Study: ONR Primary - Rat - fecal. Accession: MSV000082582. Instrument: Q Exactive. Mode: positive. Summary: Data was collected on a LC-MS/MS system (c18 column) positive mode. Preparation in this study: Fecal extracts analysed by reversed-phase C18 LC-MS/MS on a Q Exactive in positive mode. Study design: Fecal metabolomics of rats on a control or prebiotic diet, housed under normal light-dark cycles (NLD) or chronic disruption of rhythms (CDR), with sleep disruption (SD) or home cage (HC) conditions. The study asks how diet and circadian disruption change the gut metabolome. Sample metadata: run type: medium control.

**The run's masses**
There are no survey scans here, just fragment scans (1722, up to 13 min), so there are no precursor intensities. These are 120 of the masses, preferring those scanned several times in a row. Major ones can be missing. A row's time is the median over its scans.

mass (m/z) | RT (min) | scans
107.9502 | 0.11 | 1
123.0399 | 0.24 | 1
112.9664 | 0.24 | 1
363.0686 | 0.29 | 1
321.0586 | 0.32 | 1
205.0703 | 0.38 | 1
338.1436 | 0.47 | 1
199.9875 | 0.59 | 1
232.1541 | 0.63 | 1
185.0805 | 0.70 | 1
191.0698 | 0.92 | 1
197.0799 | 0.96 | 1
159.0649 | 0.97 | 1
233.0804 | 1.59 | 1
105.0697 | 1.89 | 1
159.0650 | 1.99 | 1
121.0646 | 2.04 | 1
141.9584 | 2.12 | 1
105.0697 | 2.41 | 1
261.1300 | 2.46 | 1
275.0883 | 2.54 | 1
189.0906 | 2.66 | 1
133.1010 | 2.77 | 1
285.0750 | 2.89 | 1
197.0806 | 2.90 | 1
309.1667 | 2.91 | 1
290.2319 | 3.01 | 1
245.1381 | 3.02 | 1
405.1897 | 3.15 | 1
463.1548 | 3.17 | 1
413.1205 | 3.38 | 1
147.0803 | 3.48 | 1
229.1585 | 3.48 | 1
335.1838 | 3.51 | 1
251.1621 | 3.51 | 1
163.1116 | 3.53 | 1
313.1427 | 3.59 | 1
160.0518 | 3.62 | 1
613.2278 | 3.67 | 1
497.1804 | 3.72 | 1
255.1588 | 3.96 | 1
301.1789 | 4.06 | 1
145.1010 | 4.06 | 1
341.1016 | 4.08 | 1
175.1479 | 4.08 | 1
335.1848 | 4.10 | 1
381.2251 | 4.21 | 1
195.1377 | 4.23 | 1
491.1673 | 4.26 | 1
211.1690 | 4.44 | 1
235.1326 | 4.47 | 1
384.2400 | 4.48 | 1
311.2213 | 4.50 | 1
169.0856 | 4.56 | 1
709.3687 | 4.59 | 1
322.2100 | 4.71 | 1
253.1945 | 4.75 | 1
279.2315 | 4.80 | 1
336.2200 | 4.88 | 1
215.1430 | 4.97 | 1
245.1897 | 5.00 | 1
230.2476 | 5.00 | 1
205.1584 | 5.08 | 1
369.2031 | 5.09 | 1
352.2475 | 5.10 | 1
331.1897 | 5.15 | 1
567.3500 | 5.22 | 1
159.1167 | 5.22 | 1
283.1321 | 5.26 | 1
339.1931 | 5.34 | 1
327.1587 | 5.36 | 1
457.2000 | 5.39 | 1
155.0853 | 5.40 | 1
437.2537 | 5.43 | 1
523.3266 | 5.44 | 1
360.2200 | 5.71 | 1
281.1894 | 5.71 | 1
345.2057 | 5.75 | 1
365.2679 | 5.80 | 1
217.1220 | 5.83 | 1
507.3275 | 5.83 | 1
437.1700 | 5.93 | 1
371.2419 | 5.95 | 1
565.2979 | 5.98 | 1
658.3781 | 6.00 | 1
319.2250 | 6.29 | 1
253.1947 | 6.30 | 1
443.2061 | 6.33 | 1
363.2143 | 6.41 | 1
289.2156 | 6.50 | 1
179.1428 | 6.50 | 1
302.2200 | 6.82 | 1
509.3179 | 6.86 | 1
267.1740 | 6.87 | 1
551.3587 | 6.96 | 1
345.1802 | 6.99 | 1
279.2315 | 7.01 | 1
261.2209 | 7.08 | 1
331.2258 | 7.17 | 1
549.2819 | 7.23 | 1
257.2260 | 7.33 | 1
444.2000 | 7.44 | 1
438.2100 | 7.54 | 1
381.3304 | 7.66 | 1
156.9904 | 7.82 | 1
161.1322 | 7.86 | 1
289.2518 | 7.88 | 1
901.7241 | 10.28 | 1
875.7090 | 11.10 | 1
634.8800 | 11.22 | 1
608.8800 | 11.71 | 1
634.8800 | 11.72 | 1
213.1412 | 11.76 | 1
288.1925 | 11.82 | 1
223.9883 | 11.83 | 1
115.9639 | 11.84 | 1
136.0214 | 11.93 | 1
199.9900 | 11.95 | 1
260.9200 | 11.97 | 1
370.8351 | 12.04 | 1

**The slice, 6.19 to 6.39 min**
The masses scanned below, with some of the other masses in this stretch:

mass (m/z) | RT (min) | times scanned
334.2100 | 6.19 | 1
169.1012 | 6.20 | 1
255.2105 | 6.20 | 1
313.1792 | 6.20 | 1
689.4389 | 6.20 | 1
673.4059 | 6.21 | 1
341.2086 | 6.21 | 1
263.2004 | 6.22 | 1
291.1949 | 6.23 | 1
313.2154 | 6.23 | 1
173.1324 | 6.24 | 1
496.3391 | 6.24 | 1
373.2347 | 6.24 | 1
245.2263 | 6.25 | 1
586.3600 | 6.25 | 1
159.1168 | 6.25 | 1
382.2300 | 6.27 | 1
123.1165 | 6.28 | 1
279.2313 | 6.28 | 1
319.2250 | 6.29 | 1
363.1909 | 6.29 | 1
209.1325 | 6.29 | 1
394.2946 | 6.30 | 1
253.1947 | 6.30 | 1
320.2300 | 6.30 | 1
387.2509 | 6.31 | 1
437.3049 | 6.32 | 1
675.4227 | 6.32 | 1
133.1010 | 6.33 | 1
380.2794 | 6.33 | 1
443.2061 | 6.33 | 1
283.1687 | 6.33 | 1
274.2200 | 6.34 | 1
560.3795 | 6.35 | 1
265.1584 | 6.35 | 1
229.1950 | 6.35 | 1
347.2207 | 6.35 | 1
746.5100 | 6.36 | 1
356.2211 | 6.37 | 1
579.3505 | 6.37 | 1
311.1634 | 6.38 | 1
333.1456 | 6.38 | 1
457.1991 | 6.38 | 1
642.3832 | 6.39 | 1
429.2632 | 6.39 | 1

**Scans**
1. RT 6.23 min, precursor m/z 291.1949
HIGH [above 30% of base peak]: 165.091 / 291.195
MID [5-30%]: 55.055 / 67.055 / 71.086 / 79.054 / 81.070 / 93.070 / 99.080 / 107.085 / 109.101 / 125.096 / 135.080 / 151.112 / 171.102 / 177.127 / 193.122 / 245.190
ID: Ion formula C18H27O3+; adduct and structure open.
Fragment ions: 291.195: precursor | 245.190: C17H25O+ loss of CH2O2 | 193.122: C12H17O2+ loss of C6H10O | 177.127: C12H17O+ | 171.102: C9H15O3+ | 165.091: C10H13O2+ | 151.112: C10H15O+ | 135.080: C9H11O+ | 125.096: C8H13O+ | 109.101: C8H13+ | 107.085: C8H11+ | 99.080: C6H11O+ | 93.070: C7H9+ | 81.070: C6H9+ | 79.054: C6H7+ | 71.086: C5H11+ | 67.055: C5H7+ | 55.055: C4H7+

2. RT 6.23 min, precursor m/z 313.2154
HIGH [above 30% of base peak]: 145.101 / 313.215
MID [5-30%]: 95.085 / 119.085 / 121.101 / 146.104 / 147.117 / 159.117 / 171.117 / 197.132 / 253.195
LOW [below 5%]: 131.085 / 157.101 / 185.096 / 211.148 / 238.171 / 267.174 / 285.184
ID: Ion formula C21H29O2+; adduct and structure open.
Fragment ions: 313.215: precursor | 267.174: C19H23O+ loss of C2H6O | 253.195: C19H25+ loss of C2H4O2 | 211.148: C16H19+ | 197.132: C15H17+ | 171.117: C13H15+ | 159.117: C12H15+ | 147.117: C11H15+ | 145.101: C11H13+ | 121.101: C9H13+ | 119.085: C9H11+ | 95.085: C7H11+

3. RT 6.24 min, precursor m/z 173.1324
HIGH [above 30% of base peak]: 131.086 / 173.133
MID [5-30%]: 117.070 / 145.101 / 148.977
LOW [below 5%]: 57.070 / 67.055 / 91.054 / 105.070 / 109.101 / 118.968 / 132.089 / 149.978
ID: Ion formula C13H17+; adduct and structure open.
Fragment ions: 173.133: precursor | 145.101: C11H13+ loss of C2H4 | 131.086: C10H11+ loss of C3H6 | 117.070: C9H9+ loss of C4H8

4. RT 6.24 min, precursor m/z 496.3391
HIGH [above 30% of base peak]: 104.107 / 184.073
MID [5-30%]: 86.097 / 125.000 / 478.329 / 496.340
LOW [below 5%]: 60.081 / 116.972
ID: LPC 16:0, C24H50NO7P, [M+H]+; lysophosphatidylcholine by its class-specific fragments. Branching and the place of the chain on the backbone are not determined.
Fragment ions: 496.340: precursor | 478.329: C24H49NO6P+ loss of H2O | 184.073: C5H15NO4P+ | 125.000: C2H6O4P+ | 104.107: C5H14NO+ | 86.097: C5H12N+ | 60.081: C3H10N+

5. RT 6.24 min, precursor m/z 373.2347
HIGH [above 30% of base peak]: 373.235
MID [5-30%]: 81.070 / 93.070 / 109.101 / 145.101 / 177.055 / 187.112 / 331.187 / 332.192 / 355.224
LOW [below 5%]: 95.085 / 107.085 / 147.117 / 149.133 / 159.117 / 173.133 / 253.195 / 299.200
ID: Ion formula probably C21H34NaO4+.
Fragment ions: 373.235: precursor | 355.224: C21H32NaO3+ loss of H2O | 331.187: C18H28NaO4+ loss of C3H6 | 299.200: C20H27O2+ | 253.195: C19H25+ | 187.112: C13H15O+ | 177.055: C10H9O3+ | 173.133: C13H17+ | 159.117: C12H15+ | 149.133: C11H17+ | 147.117: C11H15+ | 145.101: C11H13+ | 109.101: C8H13+ | 107.085: C8H11+ | 95.085: C7H11+ | 93.070: C7H9+ | 81.070: C6H9+

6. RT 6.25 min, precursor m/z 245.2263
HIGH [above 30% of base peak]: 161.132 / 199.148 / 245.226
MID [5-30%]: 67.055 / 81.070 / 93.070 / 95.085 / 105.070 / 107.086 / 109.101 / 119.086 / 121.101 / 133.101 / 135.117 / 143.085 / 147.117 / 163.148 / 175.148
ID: Ion formula C18H29+; adduct and structure open.
Fragment ions: 245.226: precursor | 175.148: C13H19+ loss of C5H10 | 163.148: C12H19+ loss of C6H10 | 161.132: C12H17+ loss of C6H12 | 147.117: C11H15+ loss of C7H14 | 135.117: C10H15+ | 133.101: C10H13+ | 121.101: C9H13+ | 119.086: C9H11+ | 109.101: C8H13+ | 107.086: C8H11+ | 105.070: C8H9+ | 95.085: C7H11+ | 93.070: C7H9+ | 81.070: C6H9+ | 67.055: C5H7+

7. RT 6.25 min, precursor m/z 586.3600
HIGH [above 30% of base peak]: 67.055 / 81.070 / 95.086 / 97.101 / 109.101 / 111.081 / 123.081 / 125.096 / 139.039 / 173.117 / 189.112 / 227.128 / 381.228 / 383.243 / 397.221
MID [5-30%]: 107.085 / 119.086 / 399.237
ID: Fragments with one fitting formula: 173.117 C9H17O3+, 139.039 C7H7O3+, 125.096 C8H13O+, 123.081 C8H11O+, 119.086 C9H11+, 111.081 C7H11O+, 109.101 C8H13+, 107.085 C8H11+, 97.101 C7H13+, 95.086 C7H11+, 81.070 C6H9+, 67.055 C5H7+. Candidate ion formulas, none certain: C29H53N3O7P+ 0.15.

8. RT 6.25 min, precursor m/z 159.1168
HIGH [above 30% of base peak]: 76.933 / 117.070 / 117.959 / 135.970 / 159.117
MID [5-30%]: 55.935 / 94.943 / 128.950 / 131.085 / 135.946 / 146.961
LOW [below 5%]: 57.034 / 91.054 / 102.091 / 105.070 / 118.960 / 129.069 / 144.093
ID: Ion formula probably C12H15+. Another ion of the same compound would help confirm this. Some main peaks are unassigned, so the spectrum may be mixed.

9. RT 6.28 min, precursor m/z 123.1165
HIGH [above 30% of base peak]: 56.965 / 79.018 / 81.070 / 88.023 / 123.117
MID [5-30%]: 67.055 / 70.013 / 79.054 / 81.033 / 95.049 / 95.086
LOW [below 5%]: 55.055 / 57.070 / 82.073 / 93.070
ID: Ion formula probably C9H15+.

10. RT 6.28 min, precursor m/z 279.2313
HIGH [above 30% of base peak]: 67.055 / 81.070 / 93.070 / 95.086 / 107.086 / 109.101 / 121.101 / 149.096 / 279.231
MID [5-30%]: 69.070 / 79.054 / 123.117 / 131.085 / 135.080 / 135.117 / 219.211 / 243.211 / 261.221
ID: Ion formula C18H31O2+; adduct and structure open.
Fragment ions: 279.231: precursor | 261.221: C18H29O+ loss of H2O | 243.211: C18H27+ loss of 2 H2O | 219.211: C16H27+ loss of C2H4O2 | 149.096: C10H13O+ | 135.117: C10H15+ | 135.080: C9H11O+ | 131.085: C10H11+ | 123.117: C9H15+ | 121.101: C9H13+ | 109.101: C8H13+ | 107.086: C8H11+ | 95.086: C7H11+ | 93.070: C7H9+ | 81.070: C6H9+ | 79.054: C6H7+ | 69.070: C5H9+ | 67.055: C5H7+

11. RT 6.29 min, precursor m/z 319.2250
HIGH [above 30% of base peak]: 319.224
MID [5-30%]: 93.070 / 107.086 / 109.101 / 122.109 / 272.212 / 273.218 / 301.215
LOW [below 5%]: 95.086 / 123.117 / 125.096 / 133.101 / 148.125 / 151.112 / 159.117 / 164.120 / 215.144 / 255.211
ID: Mass differences fit H2O to 301.215, CH2O2 + H2O to 255.211. Fragments with one fitting formula: 159.117 C12H15+, 151.112 C10H15O+, 133.101 C10H13+, 125.096 C8H13O+, 123.117 C9H15+, 109.101 C8H13+, 107.086 C8H11+, 95.086 C7H11+, 93.070 C7H9+.

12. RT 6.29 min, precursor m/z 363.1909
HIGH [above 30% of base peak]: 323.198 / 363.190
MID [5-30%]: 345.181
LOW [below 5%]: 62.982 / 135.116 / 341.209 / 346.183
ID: Ion formula probably C19H27N2O5+. A better scan would help confirm this.

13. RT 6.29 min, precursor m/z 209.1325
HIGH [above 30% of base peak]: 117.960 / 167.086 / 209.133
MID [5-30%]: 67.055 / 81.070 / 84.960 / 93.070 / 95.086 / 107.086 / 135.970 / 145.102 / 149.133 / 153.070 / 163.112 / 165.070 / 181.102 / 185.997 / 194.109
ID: Ion formula probably C16H17+.
Fragment ions: 209.133: precursor | 194.109: C15H14+• | 181.102: C14H13+ loss of C2H4 | 167.086: C13H11+ loss of C3H6 | 165.070: C13H9+ loss of C3H8 | 153.070: C12H9+ loss of C4H8 | 145.102: C11H13+ loss of C5H4 | 107.086: C8H11+ | 95.086: C7H11+ | 93.070: C7H9+ | 81.070: C6H9+ | 67.055: C5H7+

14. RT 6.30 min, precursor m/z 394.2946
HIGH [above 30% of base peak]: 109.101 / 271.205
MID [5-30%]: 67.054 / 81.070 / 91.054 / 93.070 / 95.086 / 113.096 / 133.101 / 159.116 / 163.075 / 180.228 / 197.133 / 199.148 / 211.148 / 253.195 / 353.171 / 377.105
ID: Ion formula probably C23H40NO4+.
Fragment ions: 211.148: C16H19+ | 199.148: C15H19+ | 197.133: C15H17+ | 163.075: C10H11O2+ | 133.101: C10H13+ | 113.096: C7H13O+ | 109.101: C8H13+ | 95.086: C7H11+ | 93.070: C7H9+ | 91.054: C7H7+ | 81.070: C6H9+ | 67.054: C5H7+

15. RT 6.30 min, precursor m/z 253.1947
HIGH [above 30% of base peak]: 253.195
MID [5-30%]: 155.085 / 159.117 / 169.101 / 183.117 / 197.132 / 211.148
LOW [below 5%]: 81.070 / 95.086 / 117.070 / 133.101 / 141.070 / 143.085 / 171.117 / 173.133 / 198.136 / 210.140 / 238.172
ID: Ion formula C19H25+; adduct and structure open.
Fragment ions: 253.195: precursor | 211.148: C16H19+ loss of C3H6 | 210.140: C16H18+• | 197.132: C15H17+ loss of C4H8 | 183.117: C14H15+ loss of C5H10 | 173.133: C13H17+ loss of C6H8 | 171.117: C13H15+ loss of C6H10 | 169.101: C13H13+ loss of C6H12 | 159.117: C12H15+ loss of C7H10 | 155.085: C12H11+ loss of C7H14 | 143.085: C11H11+ | 141.070: C11H9+ | 133.101: C10H13+ | 117.070: C9H9+ | 95.086: C7H11+ | 81.070: C6H9+

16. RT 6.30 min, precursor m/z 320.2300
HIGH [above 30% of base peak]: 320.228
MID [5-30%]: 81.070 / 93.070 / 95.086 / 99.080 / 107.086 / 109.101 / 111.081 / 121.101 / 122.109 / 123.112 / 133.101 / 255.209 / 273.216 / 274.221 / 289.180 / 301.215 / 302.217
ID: Likely formula C20H30O3 ([M+H]+, ion C20H31O3+). What was isolated is the M+1 isotope of that ion.

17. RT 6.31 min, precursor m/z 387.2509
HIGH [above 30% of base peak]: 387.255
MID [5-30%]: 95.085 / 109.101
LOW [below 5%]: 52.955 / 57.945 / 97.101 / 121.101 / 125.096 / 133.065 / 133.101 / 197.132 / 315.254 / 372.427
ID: Ion formula probably C24H35O4+. A better scan would help confirm this.
Fragment ions: 387.255: precursor | 197.132: C15H17+ | 133.101: C10H13+ | 133.065: C9H9O+ | 125.096: C8H13O+ | 121.101: C9H13+ | 109.101: C8H13+ | 97.101: C7H13+ | 95.085: C7H11+

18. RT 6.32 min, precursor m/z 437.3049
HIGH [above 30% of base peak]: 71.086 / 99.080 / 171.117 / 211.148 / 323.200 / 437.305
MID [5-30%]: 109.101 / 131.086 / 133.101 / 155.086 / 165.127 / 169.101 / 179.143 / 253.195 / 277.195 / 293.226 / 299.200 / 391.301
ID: Ion formula probably C29H41O3+.
Fragment ions: 437.305: precursor | 391.301: C28H39O+ loss of CH2O2 | 323.200: C22H27O2+ | 299.200: C20H27O2+ | 293.226: C22H29+ | 277.195: C21H25+ | 253.195: C19H25+ | 211.148: C16H19+ | 179.143: C12H19O+ | 171.117: C13H15+ | 169.101: C13H13+ | 165.127: C11H17O+ | 155.086: C12H11+ | 133.101: C10H13+ | 131.086: C10H11+ | 109.101: C8H13+ | 99.080: C6H11O+ | 71.086: C5H11+

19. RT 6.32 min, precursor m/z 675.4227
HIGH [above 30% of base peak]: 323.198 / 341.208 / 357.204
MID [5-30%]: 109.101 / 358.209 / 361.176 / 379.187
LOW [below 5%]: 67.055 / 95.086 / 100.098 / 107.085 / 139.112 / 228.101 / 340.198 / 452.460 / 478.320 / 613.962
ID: Ion formula probably C40H60NaO7+.
Fragment ions: 379.187: C22H28NaO4+ | 357.204: C20H30NaO4+ | 341.208: C20H30NaO3+ | 323.198: C20H28NaO2+ | 109.101: C8H13+ | 67.055: C5H7+

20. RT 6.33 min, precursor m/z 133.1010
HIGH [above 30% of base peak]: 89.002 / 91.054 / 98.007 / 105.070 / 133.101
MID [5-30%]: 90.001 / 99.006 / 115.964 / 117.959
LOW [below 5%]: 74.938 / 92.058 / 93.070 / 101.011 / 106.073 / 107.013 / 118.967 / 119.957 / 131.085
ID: Ion formula C10H13+; adduct and structure open.

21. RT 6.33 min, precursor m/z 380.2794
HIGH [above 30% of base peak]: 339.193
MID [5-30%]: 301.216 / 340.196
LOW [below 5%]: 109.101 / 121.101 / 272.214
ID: Ion formula C22H38NO4+; adduct and structure open. A better scan would help confirm this. Some main peaks are unassigned, so the spectrum may be mixed.

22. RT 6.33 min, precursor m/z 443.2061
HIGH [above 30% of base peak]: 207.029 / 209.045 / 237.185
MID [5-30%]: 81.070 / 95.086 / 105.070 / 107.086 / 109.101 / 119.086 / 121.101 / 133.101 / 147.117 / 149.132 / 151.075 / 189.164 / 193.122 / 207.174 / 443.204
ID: Candidate ion formulas, none certain: C25H31O7+ 0.87. Assuming C25H31O7+: fragment formulas: 237.185 C15H25O2+, 209.045 C10H9O5+, 207.174 C14H23O+, 207.029 C10H7O5+, 193.122 C12H17O2+, 189.164 C14H21+, 151.075 C9H11O2+, 149.132 C11H17+, 147.117 C11H15+, 133.101 C10H13+, 121.101 C9H13+, 119.086 C9H11+, 109.101 C8H13+, 107.086 C8H11+, 105.070 C8H9+, 95.086 C7H11+, 81.070 C6H9+.

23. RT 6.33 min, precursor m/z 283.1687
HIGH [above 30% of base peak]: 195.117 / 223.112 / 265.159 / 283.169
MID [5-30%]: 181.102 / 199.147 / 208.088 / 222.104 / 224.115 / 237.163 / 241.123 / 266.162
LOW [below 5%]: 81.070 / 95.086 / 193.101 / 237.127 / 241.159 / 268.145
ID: Ion formula C19H23O2+; adduct and structure open.
Fragment ions: 283.169: precursor | 265.159: C19H21O+ loss of H2O | 241.123: C16H17O2+ loss of C3H6 | 237.163: C18H21+ loss of CH2O2 | 223.112: C16H15O+ loss of C3H8O | 222.104: C16H14O+• | 199.147: C15H19+ loss of C4H4O2 | 195.117: C15H15+ loss of C4H8O2 | 181.102: C14H13+

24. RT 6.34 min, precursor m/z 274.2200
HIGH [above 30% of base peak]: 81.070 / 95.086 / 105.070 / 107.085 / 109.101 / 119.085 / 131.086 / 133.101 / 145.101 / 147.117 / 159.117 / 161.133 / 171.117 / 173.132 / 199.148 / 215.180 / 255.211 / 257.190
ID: No annotation.

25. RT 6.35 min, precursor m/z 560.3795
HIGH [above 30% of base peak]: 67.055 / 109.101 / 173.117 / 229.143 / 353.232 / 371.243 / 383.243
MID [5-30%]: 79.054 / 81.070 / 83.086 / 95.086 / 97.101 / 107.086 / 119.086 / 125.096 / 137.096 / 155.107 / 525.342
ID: Ion formula probably C29H54NO9+.
Fragment ions: 525.342: C29H49O8+ loss of H2O + NH3 | 383.243: C21H35O6+ | 371.243: C20H35O6+ | 353.232: C20H33O5+ | 229.143: C12H21O4+ | 173.117: C9H17O3+ | 155.107: C9H15O2+ | 137.096: C9H13O+ | 125.096: C8H13O+ | 119.086: C9H11+ | 109.101: C8H13+ | 107.086: C8H11+ | 97.101: C7H13+ | 95.086: C7H11+ | 83.086: C6H11+ | 81.070: C6H9+ | 79.054: C6H7+ | 67.055: C5H7+

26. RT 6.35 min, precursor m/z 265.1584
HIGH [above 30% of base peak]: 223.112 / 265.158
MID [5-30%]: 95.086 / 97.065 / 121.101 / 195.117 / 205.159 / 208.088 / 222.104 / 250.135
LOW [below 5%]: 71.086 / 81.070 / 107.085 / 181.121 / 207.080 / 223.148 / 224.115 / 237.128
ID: Ion formula C19H21O+; adduct and structure open.
Fragment ions: 265.158: precursor | 250.135: C18H18O+• | 237.128: C17H17O+ loss of C2H4 | 223.148: C17H19+ loss of C2H2O | 223.112: C16H15O+ loss of C3H6 | 222.104: C16H14O+• | 208.088: C15H12O+• | 207.080: C15H11O+ loss of C4H10 | 195.117: C15H15+ loss of C4H6O | 121.101: C9H13+ | 107.085: C8H11+ | 97.065: C6H9O+ | 95.086: C7H11+ | 81.070: C6H9+ | 71.086: C5H11+

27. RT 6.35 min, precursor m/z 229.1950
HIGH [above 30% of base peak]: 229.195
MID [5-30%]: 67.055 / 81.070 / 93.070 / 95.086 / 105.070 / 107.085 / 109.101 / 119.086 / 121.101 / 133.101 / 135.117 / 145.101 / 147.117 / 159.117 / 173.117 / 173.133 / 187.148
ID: Ion formula C17H25+; adduct and structure open.
Fragment ions: 229.195: precursor | 187.148: C14H19+ loss of C3H6 | 173.133: C13H17+ loss of C4H8 | 159.117: C12H15+ loss of C5H10 | 147.117: C11H15+ loss of C6H10 | 145.101: C11H13+ loss of C6H12 | 135.117: C10H15+ loss of C7H10 | 133.101: C10H13+ loss of C7H12 | 121.101: C9H13+ | 119.086: C9H11+ | 109.101: C8H13+ | 107.085: C8H11+ | 105.070: C8H9+ | 95.086: C7H11+ | 93.070: C7H9+ | 81.070: C6H9+ | 67.055: C5H7+

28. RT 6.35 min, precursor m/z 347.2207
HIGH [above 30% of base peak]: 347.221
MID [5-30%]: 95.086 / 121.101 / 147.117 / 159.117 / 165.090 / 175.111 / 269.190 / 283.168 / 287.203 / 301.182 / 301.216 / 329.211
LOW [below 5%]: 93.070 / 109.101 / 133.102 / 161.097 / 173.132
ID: Likely formula C21H30O4 ([M+H]+, ion C21H31O4+).
Fragment ions: 347.221: precursor | 329.211: C21H29O3+ loss of H2O | 301.216: C20H29O2+ loss of CH2O2 | 269.190: C19H25O+ loss of C2H6O3 | 175.111: C12H15O+ | 173.132: C13H17+ | 165.090: C10H13O2+ | 161.097: C11H13O+ | 159.117: C12H15+ | 147.117: C11H15+ | 133.102: C10H13+ | 121.101: C9H13+ | 109.101: C8H13+ | 95.086: C7H11+ | 93.070: C7H9+

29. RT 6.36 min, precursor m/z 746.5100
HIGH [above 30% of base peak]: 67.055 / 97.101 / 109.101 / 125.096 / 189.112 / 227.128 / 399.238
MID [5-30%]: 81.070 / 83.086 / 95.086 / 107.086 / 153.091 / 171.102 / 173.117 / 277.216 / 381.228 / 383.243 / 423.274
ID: Candidate ion formulas, none certain: C43H73NO7P+ 0.74. If right, neutral C43H72NO7P, [M+H]+. Assuming C43H73NO7P+: fragments: 277.216 C18H29O2+, 227.128 C12H19O4+, 189.112 C9H17O4+, 173.117 C9H17O3+, 171.102 C9H15O3+, 153.091 C9H13O2+, 125.096 C8H13O+, 109.101 C8H13+, 107.086 C8H11+, 97.101 C7H13+, 95.086 C7H11+, 83.086 C6H11+, 81.070 C6H9+, 67.055 C5H7+.

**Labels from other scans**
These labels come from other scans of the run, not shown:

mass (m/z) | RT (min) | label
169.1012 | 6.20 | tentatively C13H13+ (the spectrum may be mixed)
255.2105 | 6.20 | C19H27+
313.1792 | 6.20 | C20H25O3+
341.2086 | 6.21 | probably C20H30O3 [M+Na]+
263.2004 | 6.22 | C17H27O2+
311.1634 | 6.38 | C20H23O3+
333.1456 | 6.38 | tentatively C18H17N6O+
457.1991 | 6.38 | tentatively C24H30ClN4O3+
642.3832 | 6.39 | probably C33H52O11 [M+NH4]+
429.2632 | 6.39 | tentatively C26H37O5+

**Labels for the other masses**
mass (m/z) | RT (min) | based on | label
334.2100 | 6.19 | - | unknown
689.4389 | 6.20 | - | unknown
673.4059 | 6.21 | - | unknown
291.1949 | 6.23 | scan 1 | C18H27O3+
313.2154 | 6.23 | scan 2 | C21H29O2+
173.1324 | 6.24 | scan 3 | C13H17+
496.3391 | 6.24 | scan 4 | LPC 16:0, C24H50NO7P [M+H]+
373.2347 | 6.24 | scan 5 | tentatively C21H34NaO4+
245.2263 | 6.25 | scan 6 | C18H29+
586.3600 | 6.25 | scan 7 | unknown
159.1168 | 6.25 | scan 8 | tentatively C12H15+ (the spectrum may be mixed)
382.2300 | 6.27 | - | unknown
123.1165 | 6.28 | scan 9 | tentatively C9H15+
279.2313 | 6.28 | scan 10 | C18H31O2+
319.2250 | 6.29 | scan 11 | unknown
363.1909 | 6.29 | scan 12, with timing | tentatively C19H27N2O5+, though it may just be [M+2Na-H]+ of the molecule that gives 341.2086 (C20H30O3)
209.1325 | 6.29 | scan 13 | tentatively C16H17+
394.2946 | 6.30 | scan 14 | tentatively C23H40NO4+
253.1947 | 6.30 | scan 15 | C19H25+
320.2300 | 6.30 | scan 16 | perhaps an isotope peak of C20H31O3+
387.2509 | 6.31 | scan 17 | tentatively C24H35O4+
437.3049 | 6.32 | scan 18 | tentatively C29H41O3+
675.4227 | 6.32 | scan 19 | tentatively C40H60NaO7+
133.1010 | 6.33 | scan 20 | probably C10H13+
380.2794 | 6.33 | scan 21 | probably C22H38NO4+ (the spectrum may be mixed)
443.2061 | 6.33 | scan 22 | unknown
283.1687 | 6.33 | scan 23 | C19H23O2+
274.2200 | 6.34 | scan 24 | unknown
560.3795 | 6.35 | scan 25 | tentatively C29H54NO9+
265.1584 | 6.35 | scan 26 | C19H21O+
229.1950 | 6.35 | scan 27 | C17H25+
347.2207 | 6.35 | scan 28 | probably C21H30O4 [M+H]+
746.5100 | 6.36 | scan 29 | unknown
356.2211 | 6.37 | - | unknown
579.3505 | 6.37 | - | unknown